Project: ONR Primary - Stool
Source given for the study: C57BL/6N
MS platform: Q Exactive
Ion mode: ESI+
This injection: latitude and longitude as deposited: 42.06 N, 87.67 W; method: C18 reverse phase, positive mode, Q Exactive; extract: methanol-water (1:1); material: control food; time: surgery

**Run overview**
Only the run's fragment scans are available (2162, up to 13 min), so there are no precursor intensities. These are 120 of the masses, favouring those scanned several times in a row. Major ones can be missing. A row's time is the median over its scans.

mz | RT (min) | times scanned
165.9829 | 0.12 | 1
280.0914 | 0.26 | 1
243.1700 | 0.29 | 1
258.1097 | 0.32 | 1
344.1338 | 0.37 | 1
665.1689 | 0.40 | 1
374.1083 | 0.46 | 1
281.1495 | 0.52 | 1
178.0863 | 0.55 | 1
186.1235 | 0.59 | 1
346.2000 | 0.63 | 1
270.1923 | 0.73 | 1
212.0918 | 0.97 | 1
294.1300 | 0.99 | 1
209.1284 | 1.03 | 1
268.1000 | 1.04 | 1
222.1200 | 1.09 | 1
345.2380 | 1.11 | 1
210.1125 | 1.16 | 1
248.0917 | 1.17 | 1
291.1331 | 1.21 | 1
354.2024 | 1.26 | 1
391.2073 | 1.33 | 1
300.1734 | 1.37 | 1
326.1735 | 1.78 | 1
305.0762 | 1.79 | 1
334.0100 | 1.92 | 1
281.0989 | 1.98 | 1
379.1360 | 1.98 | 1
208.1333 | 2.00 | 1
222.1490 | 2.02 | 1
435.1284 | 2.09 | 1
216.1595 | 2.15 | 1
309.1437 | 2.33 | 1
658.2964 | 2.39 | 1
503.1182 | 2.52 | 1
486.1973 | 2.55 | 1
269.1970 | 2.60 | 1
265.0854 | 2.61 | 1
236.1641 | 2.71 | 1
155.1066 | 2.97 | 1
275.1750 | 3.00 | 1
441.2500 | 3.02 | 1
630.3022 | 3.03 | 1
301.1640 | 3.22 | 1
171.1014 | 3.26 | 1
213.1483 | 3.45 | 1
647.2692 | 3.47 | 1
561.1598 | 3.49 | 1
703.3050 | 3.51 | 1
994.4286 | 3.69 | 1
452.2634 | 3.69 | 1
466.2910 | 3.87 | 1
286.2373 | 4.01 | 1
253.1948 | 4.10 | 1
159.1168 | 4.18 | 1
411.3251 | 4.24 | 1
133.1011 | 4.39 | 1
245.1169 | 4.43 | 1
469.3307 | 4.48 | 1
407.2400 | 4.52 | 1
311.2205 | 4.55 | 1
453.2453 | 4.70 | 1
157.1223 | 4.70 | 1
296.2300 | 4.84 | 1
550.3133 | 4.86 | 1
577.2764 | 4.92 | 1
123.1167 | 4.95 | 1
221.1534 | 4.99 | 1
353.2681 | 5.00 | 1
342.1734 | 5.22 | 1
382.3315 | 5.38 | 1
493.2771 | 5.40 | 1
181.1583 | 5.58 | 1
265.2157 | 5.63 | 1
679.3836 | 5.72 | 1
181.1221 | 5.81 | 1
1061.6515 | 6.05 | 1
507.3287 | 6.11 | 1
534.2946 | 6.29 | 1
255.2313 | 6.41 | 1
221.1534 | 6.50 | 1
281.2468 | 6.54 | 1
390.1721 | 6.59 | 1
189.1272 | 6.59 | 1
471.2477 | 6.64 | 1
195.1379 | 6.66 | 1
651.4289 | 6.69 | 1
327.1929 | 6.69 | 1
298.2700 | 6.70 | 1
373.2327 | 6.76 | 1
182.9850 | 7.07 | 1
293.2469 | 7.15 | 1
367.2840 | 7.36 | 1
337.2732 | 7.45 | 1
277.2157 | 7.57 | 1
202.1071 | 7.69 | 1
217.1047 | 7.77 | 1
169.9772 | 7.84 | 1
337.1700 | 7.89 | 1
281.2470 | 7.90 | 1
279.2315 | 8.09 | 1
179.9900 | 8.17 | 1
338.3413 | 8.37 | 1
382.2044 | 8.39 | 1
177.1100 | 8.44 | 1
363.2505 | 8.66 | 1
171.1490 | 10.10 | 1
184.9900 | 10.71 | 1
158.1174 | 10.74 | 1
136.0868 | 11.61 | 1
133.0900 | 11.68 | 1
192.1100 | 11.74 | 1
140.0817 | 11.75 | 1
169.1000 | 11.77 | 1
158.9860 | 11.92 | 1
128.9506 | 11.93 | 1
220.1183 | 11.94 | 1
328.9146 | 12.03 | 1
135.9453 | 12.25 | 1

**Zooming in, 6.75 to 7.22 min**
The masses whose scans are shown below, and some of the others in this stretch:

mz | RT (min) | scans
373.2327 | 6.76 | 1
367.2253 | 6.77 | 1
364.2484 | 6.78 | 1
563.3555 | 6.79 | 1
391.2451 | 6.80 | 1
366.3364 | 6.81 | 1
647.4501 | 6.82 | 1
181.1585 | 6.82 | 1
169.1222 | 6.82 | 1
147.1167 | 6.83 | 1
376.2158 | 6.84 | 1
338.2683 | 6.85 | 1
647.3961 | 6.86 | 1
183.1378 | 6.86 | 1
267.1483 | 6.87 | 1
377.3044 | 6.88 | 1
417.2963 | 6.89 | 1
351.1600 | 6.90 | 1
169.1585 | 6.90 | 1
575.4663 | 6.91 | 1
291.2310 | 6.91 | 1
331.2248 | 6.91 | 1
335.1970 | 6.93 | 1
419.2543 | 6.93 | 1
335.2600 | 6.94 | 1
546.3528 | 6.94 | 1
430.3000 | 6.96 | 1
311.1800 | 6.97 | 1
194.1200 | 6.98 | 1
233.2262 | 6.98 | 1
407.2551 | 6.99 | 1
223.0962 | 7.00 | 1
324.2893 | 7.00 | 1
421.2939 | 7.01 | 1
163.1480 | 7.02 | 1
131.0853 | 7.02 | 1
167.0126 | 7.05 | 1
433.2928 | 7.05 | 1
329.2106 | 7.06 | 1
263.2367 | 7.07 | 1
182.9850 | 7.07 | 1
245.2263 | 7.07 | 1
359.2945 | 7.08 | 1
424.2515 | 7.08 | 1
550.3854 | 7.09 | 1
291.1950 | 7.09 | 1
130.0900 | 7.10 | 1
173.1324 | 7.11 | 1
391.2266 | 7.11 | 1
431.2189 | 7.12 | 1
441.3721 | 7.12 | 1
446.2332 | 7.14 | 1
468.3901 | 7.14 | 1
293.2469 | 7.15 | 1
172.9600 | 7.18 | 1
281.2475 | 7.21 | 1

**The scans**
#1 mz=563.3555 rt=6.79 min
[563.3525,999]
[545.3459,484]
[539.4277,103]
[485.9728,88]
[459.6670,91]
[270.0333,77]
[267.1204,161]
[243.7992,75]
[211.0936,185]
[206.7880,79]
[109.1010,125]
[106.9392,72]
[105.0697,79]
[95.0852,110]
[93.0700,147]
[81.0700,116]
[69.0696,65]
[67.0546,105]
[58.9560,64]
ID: Best ion formula, uncertain: C30H52NaO8+.
Peak formulas, by exact mass: 67.0546 = C5H7+ | 69.0696 = C5H9+ | 81.0700 = C6H9+ | 93.0700 = C7H9+ | 95.0852 = C7H11+ | 105.0697 = C8H9+ | 109.1010 = C8H13+ | 211.0936 = C9H16NaO4+ | 267.1204 = C12H20NaO5+ | 545.3459 = C30H50NaO7+ | 563.3525 = C30H52NaO8+ (precursor)

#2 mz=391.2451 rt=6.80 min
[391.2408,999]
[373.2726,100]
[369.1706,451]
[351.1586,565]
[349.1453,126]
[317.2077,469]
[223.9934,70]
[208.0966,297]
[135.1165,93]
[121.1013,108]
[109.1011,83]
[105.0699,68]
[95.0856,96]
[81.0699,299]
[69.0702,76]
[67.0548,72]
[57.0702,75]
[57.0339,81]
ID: Low-mass fragments fit 135.1165 C10H15+, 121.1013 C9H13+, 109.1011 C8H13+, 105.0699 C8H9+, 95.0856 C7H11+, 81.0699 C6H9+, 69.0702 C5H9+, 67.0548 C5H7+, 57.0702 C4H9+, 57.0339 C3H5O+. Formula: undetermined. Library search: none.

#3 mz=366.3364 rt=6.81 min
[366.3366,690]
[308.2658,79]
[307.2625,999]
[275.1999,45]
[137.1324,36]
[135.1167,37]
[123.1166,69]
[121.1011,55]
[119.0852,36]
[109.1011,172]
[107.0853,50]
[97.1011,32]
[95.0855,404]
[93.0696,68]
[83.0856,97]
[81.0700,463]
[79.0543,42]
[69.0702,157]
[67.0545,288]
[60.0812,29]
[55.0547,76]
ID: Tentatively the lipid FA 18:2 ester of choline (C23H44NO2, [M]+).
Peak formulas, by exact mass: 55.0547 = C4H7+ | 67.0545 = C5H7+ | 69.0702 = C5H9+ | 79.0543 = C6H7+ | 81.0700 = C6H9+ | 83.0856 = C6H11+ | 93.0696 = C7H9+ | 95.0855 = C7H11+ | 107.0853 = C8H11+ | 109.1011 = C8H13+ | 121.1011 = C9H13+ | 123.1166 = C9H15+ | 307.2625 = C20H35O2+ | 366.3366 = C23H44NO2+ (precursor)

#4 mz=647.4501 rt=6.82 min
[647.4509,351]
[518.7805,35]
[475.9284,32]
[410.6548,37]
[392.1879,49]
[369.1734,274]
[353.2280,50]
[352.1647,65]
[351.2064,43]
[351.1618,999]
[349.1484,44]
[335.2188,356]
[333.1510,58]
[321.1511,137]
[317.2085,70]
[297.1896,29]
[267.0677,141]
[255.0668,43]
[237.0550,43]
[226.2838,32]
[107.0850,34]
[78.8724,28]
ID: Best ion formula, uncertain: C36H64NaO8+.

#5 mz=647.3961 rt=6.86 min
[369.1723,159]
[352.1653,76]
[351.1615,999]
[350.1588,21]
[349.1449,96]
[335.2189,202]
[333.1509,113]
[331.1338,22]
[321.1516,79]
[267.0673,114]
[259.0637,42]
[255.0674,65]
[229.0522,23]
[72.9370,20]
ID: Formula: undetermined. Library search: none.

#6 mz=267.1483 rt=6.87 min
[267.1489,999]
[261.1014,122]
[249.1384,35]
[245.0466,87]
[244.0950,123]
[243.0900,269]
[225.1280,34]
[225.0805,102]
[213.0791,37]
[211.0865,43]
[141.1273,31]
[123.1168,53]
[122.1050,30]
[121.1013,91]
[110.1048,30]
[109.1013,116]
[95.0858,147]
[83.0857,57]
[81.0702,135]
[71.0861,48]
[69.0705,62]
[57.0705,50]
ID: Neutral losses: H2O to 249.1384, C4H8 to 211.0865. Low-mass fragments fit 141.1273 C9H17O+, 123.1168 C9H15+, 121.1013 C9H13+, 109.1013 C8H13+, 95.0858 C7H11+, 83.0857 C6H11+, 81.0702 C6H9+, 71.0861 C5H11+, 69.0705 C5H9+, 57.0705 C4H9+. Formula: undetermined. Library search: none.

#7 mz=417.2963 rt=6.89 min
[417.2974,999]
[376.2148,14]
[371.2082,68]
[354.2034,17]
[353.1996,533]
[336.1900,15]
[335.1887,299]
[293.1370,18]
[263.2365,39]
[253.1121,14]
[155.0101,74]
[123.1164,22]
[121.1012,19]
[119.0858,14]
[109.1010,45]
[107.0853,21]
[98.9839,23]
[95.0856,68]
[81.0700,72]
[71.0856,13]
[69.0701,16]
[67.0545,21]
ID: Low-mass fragments fit 109.1010 C8H13+, 95.0856 C7H11+, 81.0700 C6H9+. Formula: undetermined. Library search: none.

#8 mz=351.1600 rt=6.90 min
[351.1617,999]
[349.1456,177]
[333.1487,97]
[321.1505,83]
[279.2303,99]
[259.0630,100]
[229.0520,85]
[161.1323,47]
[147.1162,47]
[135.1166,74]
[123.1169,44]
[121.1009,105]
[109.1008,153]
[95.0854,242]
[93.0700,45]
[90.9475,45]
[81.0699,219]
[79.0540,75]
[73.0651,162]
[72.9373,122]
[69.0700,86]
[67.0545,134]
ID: Neutral losses: H2O to 333.1487, CH2O to 321.1505. Low-mass fragments fit 161.1323 C12H17+, 147.1162 C11H15+, 135.1166 C10H15+, 123.1169 C9H15+, 121.1009 C9H13+, 109.1008 C8H13+, 95.0854 C7H11+, 93.0700 C7H9+, 81.0699 C6H9+, 79.0540 C6H7+, 73.0651 C4H9O+, 69.0700 C5H9+, 67.0545 C5H7+. Ranked ion formulas (unconfirmed): C17H28NaO4S+, score 0.14. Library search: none.

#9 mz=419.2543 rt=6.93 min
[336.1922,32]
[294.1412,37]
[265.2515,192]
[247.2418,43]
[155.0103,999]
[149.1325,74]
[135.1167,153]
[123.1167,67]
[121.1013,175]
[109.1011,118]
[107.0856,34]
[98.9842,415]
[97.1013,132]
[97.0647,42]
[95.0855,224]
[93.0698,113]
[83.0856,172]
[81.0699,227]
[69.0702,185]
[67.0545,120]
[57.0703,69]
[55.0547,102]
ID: [M+H]+ of C21H39O6P; a weak lead is CPA(18:1(9Z)/0:0), CCCCCCCCC=CCCCCCCCC(=O)OCC1COP(=O)(O)O1 or something close to it. Class: Glycerophospholipids.
Peak formulas, by exact mass: 55.0547 = C4H7+ | 57.0703 = C4H9+ | 67.0545 = C5H7+ | 69.0702 = C5H9+ | 81.0699 = C6H9+ | 83.0856 = C6H11+ | 93.0698 = C7H9+ | 95.0855 = C7H11+ | 97.0647 = C6H9O+ | 97.1013 = C7H13+ | 98.9842 = H4O4P+ | 109.1011 = C8H13+ | 121.1013 = C9H13+ | 123.1167 = C9H15+ | 135.1167 = C10H15+ | 149.1325 = C11H17+ | 155.0103 = C3H8O5P+ | 247.2418 = C18H31+ | 265.2515 = C18H33O+

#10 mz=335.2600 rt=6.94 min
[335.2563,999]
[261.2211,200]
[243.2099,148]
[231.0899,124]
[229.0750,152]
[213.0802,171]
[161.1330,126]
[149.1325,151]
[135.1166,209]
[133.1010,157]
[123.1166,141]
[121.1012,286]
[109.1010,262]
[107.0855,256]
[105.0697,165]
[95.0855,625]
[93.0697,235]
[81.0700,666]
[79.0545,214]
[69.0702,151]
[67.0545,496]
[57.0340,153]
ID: Low-mass fragments fit 161.1330 C12H17+, 149.1325 C11H17+, 135.1166 C10H15+, 133.1010 C10H13+, 123.1166 C9H15+, 121.1012 C9H13+, 109.1010 C8H13+, 107.0855 C8H11+, 105.0697 C8H9+, 95.0855 C7H11+, 93.0697 C7H9+, 81.0700 C6H9+, 79.0545 C6H7+, 69.0702 C5H9+, 67.0545 C5H7+, 57.0340 C3H5O+. Ranked ion formulas (unconfirmed): C18H39O3S+, score 0.11. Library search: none.

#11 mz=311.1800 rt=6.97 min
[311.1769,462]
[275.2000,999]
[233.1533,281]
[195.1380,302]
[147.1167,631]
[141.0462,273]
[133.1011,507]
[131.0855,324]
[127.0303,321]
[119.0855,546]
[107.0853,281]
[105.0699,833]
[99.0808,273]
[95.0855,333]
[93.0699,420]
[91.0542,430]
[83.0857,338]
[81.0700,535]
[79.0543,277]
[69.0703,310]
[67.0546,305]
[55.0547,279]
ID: Low-mass fragments fit 147.1167 C11H15+, 133.1011 C10H13+, 131.0855 C10H11+, 119.0855 C9H11+, 107.0853 C8H11+, 105.0699 C8H9+, 99.0808 C6H11O+, 95.0855 C7H11+, 93.0699 C7H9+, 91.0542 C7H7+, 83.0857 C6H11+, 81.0700 C6H9+, 79.0543 C6H7+, 69.0703 C5H9+, 67.0546 C5H7+, 55.0547 C4H7+. Often a marker: 91.0542 (benzyl or tropylium); isomers are possible. Formula: undetermined. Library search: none.

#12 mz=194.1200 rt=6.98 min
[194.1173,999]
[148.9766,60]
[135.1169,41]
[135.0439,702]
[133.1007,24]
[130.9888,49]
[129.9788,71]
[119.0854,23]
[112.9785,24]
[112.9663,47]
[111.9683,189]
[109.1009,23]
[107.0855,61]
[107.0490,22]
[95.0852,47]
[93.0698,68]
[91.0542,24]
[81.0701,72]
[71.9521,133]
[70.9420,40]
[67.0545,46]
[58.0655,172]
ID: C11H16NO2+; most likely C11H15NO2 as [M+H]+. No structure assigned.
Peak formulas, by exact mass: 58.0655 = C3H8N+ | 67.0545 = C5H7+ | 81.0701 = C6H9+ | 93.0698 = C7H9+ | 95.0852 = C7H11+ | 107.0855 = C8H11+ | 135.0439 = C8H7O2+ | 135.1169 = C10H15+ | 194.1173 = C11H16NO2+ (precursor)

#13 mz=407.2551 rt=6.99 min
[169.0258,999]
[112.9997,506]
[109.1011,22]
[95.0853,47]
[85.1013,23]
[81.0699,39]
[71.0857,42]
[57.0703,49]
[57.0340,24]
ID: C20H40O6P+; most likely C20H39O6P as [M+H]+. No structure assigned. Class: Glycerophospholipids.
Chance of each structure: CCCCCCCCCCCCCCCC(=O)OCC1COP(=O)(OC)O1 as [M+H]+ (in silico) (0.16) | CCCCCCCCCCCCCCCC(=O)OCC(O)COP(=O)(O)OC as [M+H-H2O]+ (0.09) | something else (0.75)
Peak formulas, by exact mass: 57.0703 = C4H9+ | 71.0857 = C5H11+ | 95.0853 = C7H11+ | 112.9997 = CH6O4P+ | 169.0258 = C4H10O5P+

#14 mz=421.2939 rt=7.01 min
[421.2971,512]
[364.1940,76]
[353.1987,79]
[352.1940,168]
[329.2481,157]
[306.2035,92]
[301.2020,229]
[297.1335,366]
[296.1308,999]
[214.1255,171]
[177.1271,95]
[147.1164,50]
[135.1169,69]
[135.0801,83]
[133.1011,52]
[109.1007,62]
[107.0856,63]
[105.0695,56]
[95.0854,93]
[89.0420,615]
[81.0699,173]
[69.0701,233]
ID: Best ion formula, uncertain: C25H41O5+. This scan alone may not settle the call. Much of the strong signal is not assigned to this ion.

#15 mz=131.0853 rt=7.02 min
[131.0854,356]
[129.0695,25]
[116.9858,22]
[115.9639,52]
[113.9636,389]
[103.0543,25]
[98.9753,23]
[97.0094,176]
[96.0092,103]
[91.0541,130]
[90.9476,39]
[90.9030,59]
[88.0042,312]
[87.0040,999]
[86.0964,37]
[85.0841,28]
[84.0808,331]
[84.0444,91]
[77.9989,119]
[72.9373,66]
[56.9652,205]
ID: Low-mass fragments fit 91.0541 C7H7+. Formula: undetermined. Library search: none.

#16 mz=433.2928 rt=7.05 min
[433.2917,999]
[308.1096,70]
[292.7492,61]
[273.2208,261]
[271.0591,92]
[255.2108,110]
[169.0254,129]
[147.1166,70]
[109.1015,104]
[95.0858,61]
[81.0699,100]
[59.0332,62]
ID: Low-mass fragments fit 147.1166 C11H15+, 109.1015 C8H13+, 95.0858 C7H11+, 81.0699 C6H9+. Ranked ion formulas (unconfirmed): C24H42NaO5+, score 0.17. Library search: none.

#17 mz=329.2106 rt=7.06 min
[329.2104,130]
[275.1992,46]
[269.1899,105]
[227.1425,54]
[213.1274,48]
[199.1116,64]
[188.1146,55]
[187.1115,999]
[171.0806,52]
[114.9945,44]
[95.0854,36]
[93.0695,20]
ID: [M+H]+ of C21H28O3; a weak lead is methyl 7-oxodehydroabietate, COC(=O)C1(C)CCCC2(C)c3ccc(C(C)C)cc3C(=O)CC12 or something close to it. Class: Prenol lipids.
Chance of each structure for C21H28O3 [M+H]+: methyl 7-oxodehydroabietate, COC(=O)C1(C)CCCC2(C)c3ccc(C(C)C)cc3C(=O)CC12 (0.36) | COC(=O)C1(C)CCCC2(C)c3cc(O)c(C(C)C)cc3C=CC12 (0.06) | C=C(C)c1cc(O)cc2c1CCC1C(C)(C(=O)OC)CCCC21C (0.05) | something else (0.53)
Peak formulas, by exact mass: 171.0806 = C12H11O+ | 187.1115 = C13H15O+ | 199.1116 = C14H15O+ | 213.1274 = C15H17O+ | 227.1425 = C16H19O+ | 269.1899 = C19H25O+ | 329.2104 = C21H29O3+ (precursor)

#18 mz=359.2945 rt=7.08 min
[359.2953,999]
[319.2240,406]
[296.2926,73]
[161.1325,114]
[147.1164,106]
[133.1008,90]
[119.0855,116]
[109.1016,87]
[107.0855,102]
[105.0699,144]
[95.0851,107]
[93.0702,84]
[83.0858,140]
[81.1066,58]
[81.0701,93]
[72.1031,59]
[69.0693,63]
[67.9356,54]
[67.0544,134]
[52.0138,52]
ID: Best ion formula, uncertain: C24H39O2+. This ion alone may not settle the call.
Peak formulas, by exact mass: 67.0544 = C5H7+ | 69.0693 = C5H9+ | 81.0701 = C6H9+ | 83.0858 = C6H11+ | 93.0702 = C7H9+ | 95.0851 = C7H11+ | 105.0699 = C8H9+ | 107.0855 = C8H11+ | 109.1016 = C8H13+ | 119.0855 = C9H11+ | 133.1008 = C10H13+ | 147.1164 = C11H15+ | 161.1325 = C12H17+ | 359.2953 = C24H39O2+ (precursor)

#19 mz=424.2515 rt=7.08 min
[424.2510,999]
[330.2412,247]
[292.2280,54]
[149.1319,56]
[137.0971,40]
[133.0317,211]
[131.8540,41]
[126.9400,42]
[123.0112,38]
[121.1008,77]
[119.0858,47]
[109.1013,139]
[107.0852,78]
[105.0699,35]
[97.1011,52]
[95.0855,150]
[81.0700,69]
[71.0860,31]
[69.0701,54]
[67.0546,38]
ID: Best ion formula, uncertain: C23H38NO4S+.
Chance of each structure for C23H37NO4S [M+H]+: Clathrimide A, C=C1CCC2C(C)(C=CC=C(C)C)CCCC2(C)C1CC(=O)NCCS(=O)(=O)O (0.10) | C=C(CCC(=O)O)NC(CSCC=C(C)CCC=C(C)CCC=C(C)C)C(=O)O (0.08) | something else (0.82)
Peak formulas, by exact mass: 67.0546 = C5H7+ | 69.0701 = C5H9+ | 71.0860 = C5H11+ | 81.0700 = C6H9+ | 95.0855 = C7H11+ | 97.1011 = C7H13+ | 105.0699 = C8H9+ | 107.0852 = C8H11+ | 109.1013 = C8H13+ | 119.0858 = C9H11+ | 121.1008 = C9H13+ | 123.0112 = C3H7O3S+ | 133.0317 = C5H9O2S+ | 149.1319 = C11H17+ | 292.2280 = C18H30NO2+ | 424.2510 = C23H38NO4S+ (precursor)

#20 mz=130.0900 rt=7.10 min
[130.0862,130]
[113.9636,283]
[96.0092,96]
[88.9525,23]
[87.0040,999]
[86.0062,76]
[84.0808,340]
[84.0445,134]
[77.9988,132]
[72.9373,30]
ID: Formula: undetermined. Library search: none.

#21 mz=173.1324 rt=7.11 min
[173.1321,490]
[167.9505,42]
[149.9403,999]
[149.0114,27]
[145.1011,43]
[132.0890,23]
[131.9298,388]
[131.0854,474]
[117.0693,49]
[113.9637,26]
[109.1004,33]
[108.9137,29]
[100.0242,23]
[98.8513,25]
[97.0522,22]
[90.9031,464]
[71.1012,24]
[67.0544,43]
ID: Composition C13H17+; not identified further. This scan alone may not settle the call. Much of the strong signal is not assigned to this ion.

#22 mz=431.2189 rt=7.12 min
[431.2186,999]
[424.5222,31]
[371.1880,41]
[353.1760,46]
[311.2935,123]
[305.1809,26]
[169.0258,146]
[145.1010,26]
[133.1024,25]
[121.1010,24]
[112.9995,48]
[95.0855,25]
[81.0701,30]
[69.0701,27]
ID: Best ion formula, uncertain: C26H32NaO4+. This ion alone may not settle the call.
Peak formulas, by exact mass: 69.0701 = C5H9+ | 81.0701 = C6H9+ | 95.0855 = C7H11+ | 121.1010 = C9H13+ | 145.1010 = C11H13+ | 169.0258 = C9H6NaO2+ | 353.1760 = C22H25O4+ | 431.2186 = C26H32NaO4+ (precursor)

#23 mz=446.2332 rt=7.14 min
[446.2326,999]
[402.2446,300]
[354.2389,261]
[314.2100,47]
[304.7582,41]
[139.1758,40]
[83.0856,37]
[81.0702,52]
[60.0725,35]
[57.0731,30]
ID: Best ion formula, uncertain: C23H37NNaO4S+.
Peak formulas, by exact mass: 81.0702 = C6H9+ | 83.0856 = C6H11+ | 314.2100 = C18H29NNaO2+ | 354.2389 = C21H33NNaO2+ | 402.2446 = C22H37NNaO2S+ | 446.2326 = C23H37NNaO4S+ (precursor)

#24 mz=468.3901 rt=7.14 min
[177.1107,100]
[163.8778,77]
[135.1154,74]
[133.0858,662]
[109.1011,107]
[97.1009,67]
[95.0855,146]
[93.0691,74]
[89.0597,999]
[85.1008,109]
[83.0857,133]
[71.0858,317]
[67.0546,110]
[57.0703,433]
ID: [M+NH4]+ of C24H50O7; a weak lead is Hexaethylene glycol monododecyl ether, CCCCCCCCCCCCOCCOCCOCCOCCOCCOCCO or something close to it. Class: Organooxygen compounds.
Peak formulas, by exact mass: 57.0703 = C4H9+ | 67.0546 = C5H7+ | 71.0858 = C5H11+ | 83.0857 = C6H11+ | 85.1008 = C6H13+ | 93.0691 = C7H9+ | 95.0855 = C7H11+ | 97.1009 = C7H13+ | 109.1011 = C8H13+

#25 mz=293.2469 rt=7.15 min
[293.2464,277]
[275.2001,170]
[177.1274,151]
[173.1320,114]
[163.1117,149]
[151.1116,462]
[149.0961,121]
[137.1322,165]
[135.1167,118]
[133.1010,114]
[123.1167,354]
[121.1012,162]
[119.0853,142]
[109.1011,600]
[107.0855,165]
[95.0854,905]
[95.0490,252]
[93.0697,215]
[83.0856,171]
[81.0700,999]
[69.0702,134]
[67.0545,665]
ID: Tentatively the lipid FA 18:3 methyl ester (C19H32O2, [M+H]+).
Peak formulas, by exact mass: 67.0545 = C5H7+ | 69.0702 = C5H9+ | 81.0700 = C6H9+ | 83.0856 = C6H11+ | 93.0697 = C7H9+ | 95.0490 = C6H7O+ | 95.0854 = C7H11+ | 107.0855 = C8H11+ | 109.1011 = C8H13+ | 119.0853 = C9H11+ | 121.1012 = C9H13+ | 123.1167 = C9H15+ | 133.1010 = C10H13+ | 135.1167 = C10H15+ | 137.1322 = C10H17+ | 149.0961 = C10H13O+ | 151.1116 = C10H15O+ | 163.1117 = C11H15O+ | 177.1274 = C12H17O+ | 293.2464 = C19H33O2+ (precursor)

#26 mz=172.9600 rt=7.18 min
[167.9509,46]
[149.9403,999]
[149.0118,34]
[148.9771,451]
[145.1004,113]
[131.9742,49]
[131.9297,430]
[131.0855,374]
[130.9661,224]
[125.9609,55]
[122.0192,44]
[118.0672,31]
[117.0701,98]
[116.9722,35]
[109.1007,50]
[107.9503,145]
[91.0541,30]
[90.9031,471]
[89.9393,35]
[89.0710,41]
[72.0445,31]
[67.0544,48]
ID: Likely inorganic or metal-containing ion.

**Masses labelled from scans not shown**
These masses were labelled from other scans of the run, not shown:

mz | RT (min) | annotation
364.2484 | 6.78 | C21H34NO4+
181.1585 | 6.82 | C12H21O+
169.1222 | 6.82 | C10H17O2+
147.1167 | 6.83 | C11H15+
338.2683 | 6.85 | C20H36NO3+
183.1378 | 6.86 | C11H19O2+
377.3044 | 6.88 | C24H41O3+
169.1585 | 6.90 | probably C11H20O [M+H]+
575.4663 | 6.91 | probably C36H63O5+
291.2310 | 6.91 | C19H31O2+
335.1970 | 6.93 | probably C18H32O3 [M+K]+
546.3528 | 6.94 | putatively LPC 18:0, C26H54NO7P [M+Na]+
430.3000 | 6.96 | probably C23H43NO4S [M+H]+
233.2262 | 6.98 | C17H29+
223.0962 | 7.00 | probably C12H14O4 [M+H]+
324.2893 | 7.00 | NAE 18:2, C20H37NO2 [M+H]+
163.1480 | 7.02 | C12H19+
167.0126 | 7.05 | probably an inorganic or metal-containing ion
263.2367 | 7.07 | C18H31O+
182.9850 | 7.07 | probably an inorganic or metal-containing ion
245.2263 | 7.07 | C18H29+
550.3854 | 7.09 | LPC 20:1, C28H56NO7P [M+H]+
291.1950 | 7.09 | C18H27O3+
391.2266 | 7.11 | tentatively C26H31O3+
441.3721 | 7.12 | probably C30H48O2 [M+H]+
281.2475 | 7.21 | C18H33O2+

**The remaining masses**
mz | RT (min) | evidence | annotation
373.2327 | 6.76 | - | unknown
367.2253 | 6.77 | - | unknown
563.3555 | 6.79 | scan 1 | tentatively C30H52NaO8+
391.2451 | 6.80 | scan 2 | unknown
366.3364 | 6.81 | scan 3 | tentatively FA 18:2 ester of choline, C23H44NO2 [M]+
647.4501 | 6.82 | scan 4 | tentatively C36H64NaO8+
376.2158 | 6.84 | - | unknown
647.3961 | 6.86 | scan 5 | unknown
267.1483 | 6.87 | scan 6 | unknown
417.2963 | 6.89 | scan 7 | unknown
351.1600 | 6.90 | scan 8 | unknown
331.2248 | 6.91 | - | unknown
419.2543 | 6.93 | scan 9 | tentatively CPA(18:1(9Z)/0:0) or an isomer, C21H39O6P [M+H]+
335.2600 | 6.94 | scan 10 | unknown
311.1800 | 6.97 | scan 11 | unknown
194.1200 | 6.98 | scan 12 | probably C11H15NO2 [M+H]+
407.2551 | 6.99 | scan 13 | probably C20H39O6P [M+H]+
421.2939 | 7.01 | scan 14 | tentatively C25H41O5+ (the spectrum may be mixed)
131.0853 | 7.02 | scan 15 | unknown
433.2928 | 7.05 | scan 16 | unknown
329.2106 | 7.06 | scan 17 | tentatively methyl 7-oxodehydroabietate or an isomer, C21H28O3 [M+H]+
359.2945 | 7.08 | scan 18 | tentatively C24H39O2+
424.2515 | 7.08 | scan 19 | tentatively C23H38NO4S+
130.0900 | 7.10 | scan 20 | unknown
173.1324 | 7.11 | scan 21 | probably C13H17+ (the spectrum may be mixed)
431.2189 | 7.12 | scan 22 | tentatively C26H32NaO4+
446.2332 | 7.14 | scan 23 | tentatively C23H37NNaO4S+
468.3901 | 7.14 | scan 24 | tentatively Hexaethylene glycol monododecyl ether or an isomer, C24H50O7 [M+NH4]+, usually a lab contaminant
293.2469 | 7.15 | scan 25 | tentatively FA 18:3 methyl ester, C19H32O2 [M+H]+
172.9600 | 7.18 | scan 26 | probably an inorganic or metal-containing ion